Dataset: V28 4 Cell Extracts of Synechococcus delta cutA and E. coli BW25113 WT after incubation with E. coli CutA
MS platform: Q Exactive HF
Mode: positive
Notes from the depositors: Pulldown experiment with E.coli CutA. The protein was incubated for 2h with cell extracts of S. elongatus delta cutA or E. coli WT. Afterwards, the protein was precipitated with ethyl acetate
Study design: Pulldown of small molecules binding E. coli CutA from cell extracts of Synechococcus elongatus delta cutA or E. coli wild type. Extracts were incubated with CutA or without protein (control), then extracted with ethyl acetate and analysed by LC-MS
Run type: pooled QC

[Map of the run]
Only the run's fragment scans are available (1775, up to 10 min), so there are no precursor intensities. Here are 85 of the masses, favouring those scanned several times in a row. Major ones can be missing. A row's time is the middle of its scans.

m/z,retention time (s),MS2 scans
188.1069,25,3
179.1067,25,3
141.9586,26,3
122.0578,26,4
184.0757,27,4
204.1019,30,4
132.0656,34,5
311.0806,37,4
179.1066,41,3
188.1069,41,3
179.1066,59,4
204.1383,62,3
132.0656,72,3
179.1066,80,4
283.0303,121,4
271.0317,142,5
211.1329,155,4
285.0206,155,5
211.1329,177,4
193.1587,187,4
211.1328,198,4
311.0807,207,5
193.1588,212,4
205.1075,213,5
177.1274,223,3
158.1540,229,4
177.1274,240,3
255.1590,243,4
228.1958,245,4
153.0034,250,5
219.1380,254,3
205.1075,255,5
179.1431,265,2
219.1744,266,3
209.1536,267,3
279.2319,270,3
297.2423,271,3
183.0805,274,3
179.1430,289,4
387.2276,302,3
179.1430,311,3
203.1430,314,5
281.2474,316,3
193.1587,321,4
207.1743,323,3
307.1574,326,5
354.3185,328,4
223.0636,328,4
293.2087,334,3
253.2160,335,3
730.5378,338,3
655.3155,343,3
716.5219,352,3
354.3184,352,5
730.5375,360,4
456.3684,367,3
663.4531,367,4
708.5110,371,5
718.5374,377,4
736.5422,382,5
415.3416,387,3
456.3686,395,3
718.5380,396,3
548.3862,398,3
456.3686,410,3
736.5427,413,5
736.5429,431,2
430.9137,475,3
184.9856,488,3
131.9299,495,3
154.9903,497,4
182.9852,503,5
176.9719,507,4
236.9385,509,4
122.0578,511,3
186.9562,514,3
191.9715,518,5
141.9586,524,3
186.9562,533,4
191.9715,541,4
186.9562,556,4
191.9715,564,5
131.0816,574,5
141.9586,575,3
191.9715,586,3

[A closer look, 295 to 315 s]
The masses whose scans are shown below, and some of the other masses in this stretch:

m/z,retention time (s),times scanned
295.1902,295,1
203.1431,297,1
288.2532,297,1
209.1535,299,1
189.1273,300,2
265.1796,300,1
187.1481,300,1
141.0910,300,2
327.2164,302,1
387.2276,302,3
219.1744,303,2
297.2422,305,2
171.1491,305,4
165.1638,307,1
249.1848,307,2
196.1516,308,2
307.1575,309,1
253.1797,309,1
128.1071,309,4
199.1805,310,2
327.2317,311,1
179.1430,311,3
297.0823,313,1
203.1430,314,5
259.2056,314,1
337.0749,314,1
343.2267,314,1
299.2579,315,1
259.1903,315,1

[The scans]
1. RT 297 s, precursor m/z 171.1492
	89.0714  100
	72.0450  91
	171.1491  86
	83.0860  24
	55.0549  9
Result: C9H19N2O+; most likely C9H18N2O as [M+H]+. No structure assigned. (p = 0.91).
Ranked candidates for C9H18N2O [M+H]+: 3-Cyclohexyl-1,1-dimethylurea, CN(C)C(=O)NC1CCCCC1 0.28; other 0.72
Peaks: 171.1491 precursor; 89.0714 C3H9N2O+ loss of C6H10; 83.0860 C6H11+ loss of C3H8N2O; 72.0450 C3H6NO+ loss of C6H13N; 55.0549 C4H7+

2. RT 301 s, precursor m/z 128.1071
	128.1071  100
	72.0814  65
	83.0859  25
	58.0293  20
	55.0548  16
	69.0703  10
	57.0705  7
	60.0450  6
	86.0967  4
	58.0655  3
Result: The ion is C7H14NO+. (p = 0.97).
Peaks: 128.1071 precursor; 86.0967 C5H12N+ loss of C2H2O; 83.0859 C6H11+ loss of CH3NO; 72.0814 C4H10N+ loss of C3H4O; 69.0703 C5H9+ loss of C2H5NO; 60.0450 C2H6NO+ loss of C5H8; 58.0655 C3H8N+ loss of C4H6O; 58.0293 C2H4NO+ loss of C5H10; 57.0705 C4H9+ loss of C3H5NO; 55.0548 C4H7+ loss of C3H7NO

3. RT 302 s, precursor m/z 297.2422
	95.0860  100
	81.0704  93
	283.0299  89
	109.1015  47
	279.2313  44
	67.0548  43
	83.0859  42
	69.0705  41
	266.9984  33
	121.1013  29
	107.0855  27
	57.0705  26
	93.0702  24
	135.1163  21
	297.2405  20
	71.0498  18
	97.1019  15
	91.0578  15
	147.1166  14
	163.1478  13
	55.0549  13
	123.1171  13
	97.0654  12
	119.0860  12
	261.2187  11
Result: The ion is C18H33O3+. (p = 1.00).
Peaks: 297.2405 precursor; 163.1478 C12H19+; 147.1166 C11H15+; 135.1163 C10H15+; 123.1171 C9H15+; 121.1013 C9H13+; 119.0860 C9H11+; 109.1015 C8H13+; 107.0855 C8H11+; 97.1019 C7H13+; 97.0654 C6H9O+; 95.0860 C7H11+; 93.0702 C7H9+; 83.0859 C6H11+; 81.0704 C6H9+; 71.0498 C4H7O+; 69.0705 C5H9+; 67.0548 C5H7+; 57.0705 C4H9+; 55.0549 C4H7+

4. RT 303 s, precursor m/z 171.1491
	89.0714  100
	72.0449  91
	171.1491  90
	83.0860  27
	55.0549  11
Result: C9H19N2O+; most likely C9H18N2O as [M+H]+. No structure assigned. (p = 0.91).
Ranked candidates for C9H18N2O [M+H]+: 3-Cyclohexyl-1,1-dimethylurea, CN(C)C(=O)NC1CCCCC1 0.28; other 0.72
Peaks: 171.1491 precursor; 89.0714 C3H9N2O+ loss of C6H10; 83.0860 C6H11+ loss of C3H8N2O; 72.0449 C3H6NO+ loss of C6H13N; 55.0549 C4H7+

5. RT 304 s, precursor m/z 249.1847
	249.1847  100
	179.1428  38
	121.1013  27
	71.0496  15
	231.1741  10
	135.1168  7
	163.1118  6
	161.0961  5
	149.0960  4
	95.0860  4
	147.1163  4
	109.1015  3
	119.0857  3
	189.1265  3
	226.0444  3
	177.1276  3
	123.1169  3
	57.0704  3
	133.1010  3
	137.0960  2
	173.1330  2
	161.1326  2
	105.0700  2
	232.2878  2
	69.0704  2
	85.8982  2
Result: C16H25O2+; most likely C16H24O2 as [M+H]+. No structure assigned. (p = 0.91).
Peaks: 249.1847 precursor; 231.1741 C16H23O+ loss of H2O; 179.1428 C12H19O+ loss of C4H6O; 177.1276 C12H17O+ loss of C4H8O; 173.1330 C13H17+ loss of C3H8O2; 163.1118 C11H15O+ loss of C5H10O; 161.1326 C12H17+ loss of C4H8O2; 161.0961 C11H13O+ loss of C5H12O; 149.0960 C10H13O+; 147.1163 C11H15+; 137.0960 C9H13O+; 135.1168 C10H15+; 133.1010 C10H13+; 123.1169 C9H15+; 121.1013 C9H13+; 119.0857 C9H11+; 109.1015 C8H13+; 105.0700 C8H9+; 95.0860 C7H11+; 71.0496 C4H7O+; 69.0704 C5H9+; 57.0704 C4H9+

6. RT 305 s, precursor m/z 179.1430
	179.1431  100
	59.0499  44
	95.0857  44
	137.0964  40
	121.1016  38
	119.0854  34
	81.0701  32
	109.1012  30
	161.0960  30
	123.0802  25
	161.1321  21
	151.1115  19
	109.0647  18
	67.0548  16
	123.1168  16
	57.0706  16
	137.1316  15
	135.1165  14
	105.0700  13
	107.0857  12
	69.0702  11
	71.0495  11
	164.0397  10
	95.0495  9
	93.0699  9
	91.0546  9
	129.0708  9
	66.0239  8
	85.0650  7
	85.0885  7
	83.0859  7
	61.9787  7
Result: The ion is C12H19O+. (p = 1.00).
Peaks: 179.1431 precursor; 161.1321 C12H17+ loss of H2O; 151.1115 C10H15O+ loss of C2H4; 137.0964 C9H13O+ loss of C3H6; 135.1165 C10H15+ loss of C2H4O; 123.1168 C9H15+ loss of C3H4O; 123.0802 C8H11O+ loss of C4H8; 121.1016 C9H13+ loss of C3H6O; 119.0854 C9H11+ loss of C3H8O; 109.1012 C8H13+ loss of C4H6O; 109.0647 C7H9O+ loss of C5H10; 107.0857 C8H11+ loss of C4H8O; 105.0700 C8H9+ loss of C4H10O; 95.0857 C7H11+ loss of C5H8O; 95.0495 C6H7O+ loss of C6H12; 93.0699 C7H9+ loss of C5H10O; 91.0546 C7H7+ loss of C5H12O; 85.0650 C5H9O+ loss of C7H10; 83.0859 C6H11+ loss of C6H8O; 81.0701 C6H9+ loss of C6H10O; 71.0495 C4H7O+; 69.0702 C5H9+; 67.0548 C5H7+; 59.0499 C3H7O+; 57.0706 C4H9+

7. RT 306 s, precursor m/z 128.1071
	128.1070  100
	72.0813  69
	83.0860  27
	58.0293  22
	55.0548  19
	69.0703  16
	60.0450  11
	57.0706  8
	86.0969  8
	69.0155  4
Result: The ion is C7H14NO+. (p = 0.97).
Peaks: 128.1070 precursor; 86.0969 C5H12N+ loss of C2H2O; 83.0860 C6H11+ loss of CH3NO; 72.0813 C4H10N+ loss of C3H4O; 69.0703 C5H9+ loss of C2H5NO; 60.0450 C2H6NO+ loss of C5H8; 58.0293 C2H4NO+ loss of C5H10; 57.0706 C4H9+ loss of C3H5NO; 55.0548 C4H7+ loss of C3H7NO

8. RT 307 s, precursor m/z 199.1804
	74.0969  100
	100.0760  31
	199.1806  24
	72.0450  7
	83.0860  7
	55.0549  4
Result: C11H23N2O+; most likely C11H22N2O as [M+H]+. No structure assigned. (p = 0.96). Likely class: Organic carbonic acids and derivatives.
Ranked candidates for C11H22N2O [M+H]+: 3-cyclohexyl-1,1-diethylurea, CCN(CC)C(=O)NC1CCCCC1 0.20; other 0.80
Peaks: 199.1806 precursor; 100.0760 C5H10NO+ loss of C6H13N; 83.0860 C6H11+; 74.0969 C4H12N+; 72.0450 C3H6NO+

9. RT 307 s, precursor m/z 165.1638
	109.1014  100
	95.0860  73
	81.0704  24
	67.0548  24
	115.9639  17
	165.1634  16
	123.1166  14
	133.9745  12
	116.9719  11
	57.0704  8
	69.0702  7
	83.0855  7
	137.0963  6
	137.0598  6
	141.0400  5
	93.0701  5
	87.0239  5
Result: The ion is C12H21+. (p = 1.00).
Peaks: 165.1634 precursor; 123.1166 C9H15+ loss of C3H6; 109.1014 C8H13+ loss of C4H8; 95.0860 C7H11+ loss of C5H10; 93.0701 C7H9+ loss of C5H12; 83.0855 C6H11+ loss of C6H10; 81.0704 C6H9+ loss of C6H12; 69.0702 C5H9+ loss of C7H12; 67.0548 C5H7+ loss of C7H14; 57.0704 C4H9+

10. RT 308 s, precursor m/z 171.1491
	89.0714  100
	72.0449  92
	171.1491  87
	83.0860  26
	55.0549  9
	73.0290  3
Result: C9H19N2O+; most likely C9H18N2O as [M+H]+. No structure assigned. (p = 0.90).
Ranked candidates for C9H18N2O [M+H]+: 3-Cyclohexyl-1,1-dimethylurea, CN(C)C(=O)NC1CCCCC1 0.28; other 0.72
Peaks: 171.1491 precursor; 89.0714 C3H9N2O+ loss of C6H10; 83.0860 C6H11+ loss of C3H8N2O; 72.0449 C3H6NO+ loss of C6H13N; 55.0549 C4H7+

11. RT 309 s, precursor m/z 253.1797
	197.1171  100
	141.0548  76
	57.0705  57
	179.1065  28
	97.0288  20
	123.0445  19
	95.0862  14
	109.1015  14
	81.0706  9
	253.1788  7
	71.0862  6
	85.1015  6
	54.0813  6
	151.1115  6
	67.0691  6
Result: C15H25O3+; most likely C15H24O3 as [M+H]+. No structure assigned. (p = 0.93).
Ranked candidates for C15H24O3 [M+H]+: 5,7-ditert-butyl-8-oxabicyclo[3.2.1]octane-3,6-dione, CC(C)(C)C1C(=O)C2(C(C)(C)C)CC(=O)CC1O2 0.09; CC(C)(C)CC(=O)C=CC=CC(=O)OC(C)(C)C (in silico) 0.04; other 0.87
Peaks: 253.1788 precursor; 197.1171 C11H17O3+ loss of C4H8; 179.1065 C11H15O2+ loss of C4H10O; 151.1115 C10H15O+; 141.0548 C7H9O3+; 123.0445 C7H7O2+; 109.1015 C8H13+; 97.0288 C5H5O2+; 95.0862 C7H11+; 85.1015 C6H13+; 81.0706 C6H9+; 71.0862 C5H11+; 57.0705 C4H9+

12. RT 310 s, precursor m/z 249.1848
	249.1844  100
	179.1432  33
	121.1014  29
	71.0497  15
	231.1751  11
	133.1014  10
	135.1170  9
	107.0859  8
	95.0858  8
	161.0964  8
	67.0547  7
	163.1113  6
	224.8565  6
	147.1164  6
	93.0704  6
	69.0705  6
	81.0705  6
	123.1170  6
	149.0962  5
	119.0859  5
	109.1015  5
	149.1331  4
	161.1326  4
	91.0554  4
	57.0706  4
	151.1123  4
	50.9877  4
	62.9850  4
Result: C16H25O2+; most likely C16H24O2 as [M+H]+. No structure assigned. (p = 0.90).
Peaks: 249.1844 precursor; 231.1751 C16H23O+ loss of H2O; 179.1432 C12H19O+ loss of C4H6O; 163.1113 C11H15O+ loss of C5H10O; 161.1326 C12H17+ loss of C4H8O2; 161.0964 C11H13O+ loss of C5H12O; 151.1123 C10H15O+ loss of C6H10O; 149.1331 C11H17+; 149.0962 C10H13O+; 147.1164 C11H15+; 135.1170 C10H15+; 133.1014 C10H13+; 123.1170 C9H15+; 121.1014 C9H13+; 119.0859 C9H11+; 109.1015 C8H13+; 107.0859 C8H11+; 95.0858 C7H11+; 93.0704 C7H9+; 91.0554 C7H7+; 81.0705 C6H9+; 71.0497 C4H7O+; 69.0705 C5H9+; 67.0547 C5H7+; 57.0706 C4H9+

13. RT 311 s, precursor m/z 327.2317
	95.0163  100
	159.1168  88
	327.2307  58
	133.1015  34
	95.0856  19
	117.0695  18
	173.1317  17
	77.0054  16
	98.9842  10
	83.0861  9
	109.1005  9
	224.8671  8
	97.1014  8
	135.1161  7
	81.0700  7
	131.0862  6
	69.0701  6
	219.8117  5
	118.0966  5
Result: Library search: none. No confident formula. By mass alone: 159.1168 C12H15+, 133.1015 C10H13+, 131.0862 C10H11+, 97.1014 C7H13+, 95.0856 C7H11+, 83.0861 C6H11+, 81.0700 C6H9+, 69.0701 C5H9+.

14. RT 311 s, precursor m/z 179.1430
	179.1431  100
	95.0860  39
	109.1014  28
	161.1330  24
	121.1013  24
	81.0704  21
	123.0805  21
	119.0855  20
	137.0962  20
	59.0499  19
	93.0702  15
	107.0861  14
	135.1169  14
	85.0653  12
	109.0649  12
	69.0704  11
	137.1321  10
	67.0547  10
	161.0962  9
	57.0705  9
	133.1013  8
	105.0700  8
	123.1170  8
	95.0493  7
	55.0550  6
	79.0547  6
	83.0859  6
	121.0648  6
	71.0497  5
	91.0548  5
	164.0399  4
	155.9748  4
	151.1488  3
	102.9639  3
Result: The ion is C12H19O+. (p = 1.00).
Peaks: 179.1431 precursor; 161.1330 C12H17+ loss of H2O; 151.1488 C11H19+ loss of CO; 137.1321 C10H17+ loss of C2H2O; 137.0962 C9H13O+ loss of C3H6; 135.1169 C10H15+ loss of C2H4O; 133.1013 C10H13+ loss of C2H6O; 123.1170 C9H15+ loss of C3H4O; 123.0805 C8H11O+ loss of C4H8; 121.1013 C9H13+ loss of C3H6O; 121.0648 C8H9O+ loss of C4H10; 119.0855 C9H11+ loss of C3H8O; 109.1014 C8H13+ loss of C4H6O; 109.0649 C7H9O+ loss of C5H10; 107.0861 C8H11+ loss of C4H8O; 105.0700 C8H9+ loss of C4H10O; 95.0860 C7H11+ loss of C5H8O; 95.0493 C6H7O+ loss of C6H12; 93.0702 C7H9+ loss of C5H10O; 91.0548 C7H7+ loss of C5H12O; 85.0653 C5H9O+ loss of C7H10; 83.0859 C6H11+ loss of C6H8O; 81.0704 C6H9+ loss of C6H10O; 79.0547 C6H7+; 71.0497 C4H7O+; 69.0704 C5H9+; 67.0547 C5H7+; 59.0499 C3H7O+; 57.0705 C4H9+; 55.0550 C4H7+

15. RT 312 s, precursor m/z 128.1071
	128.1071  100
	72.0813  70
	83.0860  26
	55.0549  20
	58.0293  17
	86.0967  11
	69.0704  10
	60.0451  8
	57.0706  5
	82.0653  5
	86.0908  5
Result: The ion is C7H14NO+. (p = 0.97).
Peaks: 128.1071 precursor; 86.0967 C5H12N+ loss of C2H2O; 83.0860 C6H11+ loss of CH3NO; 82.0653 C5H8N+ loss of C2H6O; 72.0813 C4H10N+ loss of C3H4O; 69.0704 C5H9+ loss of C2H5NO; 60.0451 C2H6NO+ loss of C5H8; 58.0293 C2H4NO+ loss of C5H10; 57.0706 C4H9+ loss of C3H5NO; 55.0549 C4H7+ loss of C3H7NO

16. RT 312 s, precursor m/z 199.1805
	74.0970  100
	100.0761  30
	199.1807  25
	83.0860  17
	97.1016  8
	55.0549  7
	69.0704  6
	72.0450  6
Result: C11H23N2O+; most likely C11H22N2O as [M+H]+. No structure assigned. (p = 0.95). Likely class: Organic carbonic acids and derivatives.
Ranked candidates for C11H22N2O [M+H]+: 3-cyclohexyl-1,1-diethylurea, CCN(CC)C(=O)NC1CCCCC1 0.20; other 0.80
Peaks: 199.1807 precursor; 100.0761 C5H10NO+ loss of C6H13N; 97.1016 C7H13+; 83.0860 C6H11+; 74.0970 C4H12N+; 72.0450 C3H6NO+; 69.0704 C5H9+; 55.0549 C4H7+

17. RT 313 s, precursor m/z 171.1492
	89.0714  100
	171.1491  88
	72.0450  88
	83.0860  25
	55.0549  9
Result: C9H19N2O+; most likely C9H18N2O as [M+H]+. No structure assigned. (p = 0.91).
Ranked candidates for C9H18N2O [M+H]+: 3-Cyclohexyl-1,1-dimethylurea, CN(C)C(=O)NC1CCCCC1 0.28; other 0.72
Peaks: 171.1491 precursor; 89.0714 C3H9N2O+ loss of C6H10; 83.0860 C6H11+ loss of C3H8N2O; 72.0450 C3H6NO+ loss of C6H13N; 55.0549 C4H7+

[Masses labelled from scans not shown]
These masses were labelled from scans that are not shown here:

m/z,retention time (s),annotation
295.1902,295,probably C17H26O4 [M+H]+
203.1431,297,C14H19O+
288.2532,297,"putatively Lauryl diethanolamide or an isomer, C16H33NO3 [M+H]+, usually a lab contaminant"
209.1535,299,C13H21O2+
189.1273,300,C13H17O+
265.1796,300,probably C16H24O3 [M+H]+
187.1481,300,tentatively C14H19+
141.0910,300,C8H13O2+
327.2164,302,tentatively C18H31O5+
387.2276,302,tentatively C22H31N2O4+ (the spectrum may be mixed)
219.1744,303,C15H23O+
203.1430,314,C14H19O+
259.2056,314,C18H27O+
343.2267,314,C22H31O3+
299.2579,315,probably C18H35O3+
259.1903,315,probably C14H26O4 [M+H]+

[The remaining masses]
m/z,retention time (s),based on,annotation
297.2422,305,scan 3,C18H33O3+
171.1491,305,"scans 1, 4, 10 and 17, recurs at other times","probably C9H18N2O [M+H]+ (perhaps background, or a peak's tail)"
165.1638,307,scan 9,C12H21+
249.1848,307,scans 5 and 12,probably C16H24O2 [M+H]+
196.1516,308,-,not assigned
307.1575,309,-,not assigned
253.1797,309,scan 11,probably C15H24O3 [M+H]+
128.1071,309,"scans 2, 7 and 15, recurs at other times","C7H14NO+ (perhaps background, or a peak's tail)"
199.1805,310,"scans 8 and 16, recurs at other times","probably C11H22N2O [M+H]+ (perhaps background, or a peak's tail)"
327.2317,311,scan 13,not assigned
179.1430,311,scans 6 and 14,C12H19O+
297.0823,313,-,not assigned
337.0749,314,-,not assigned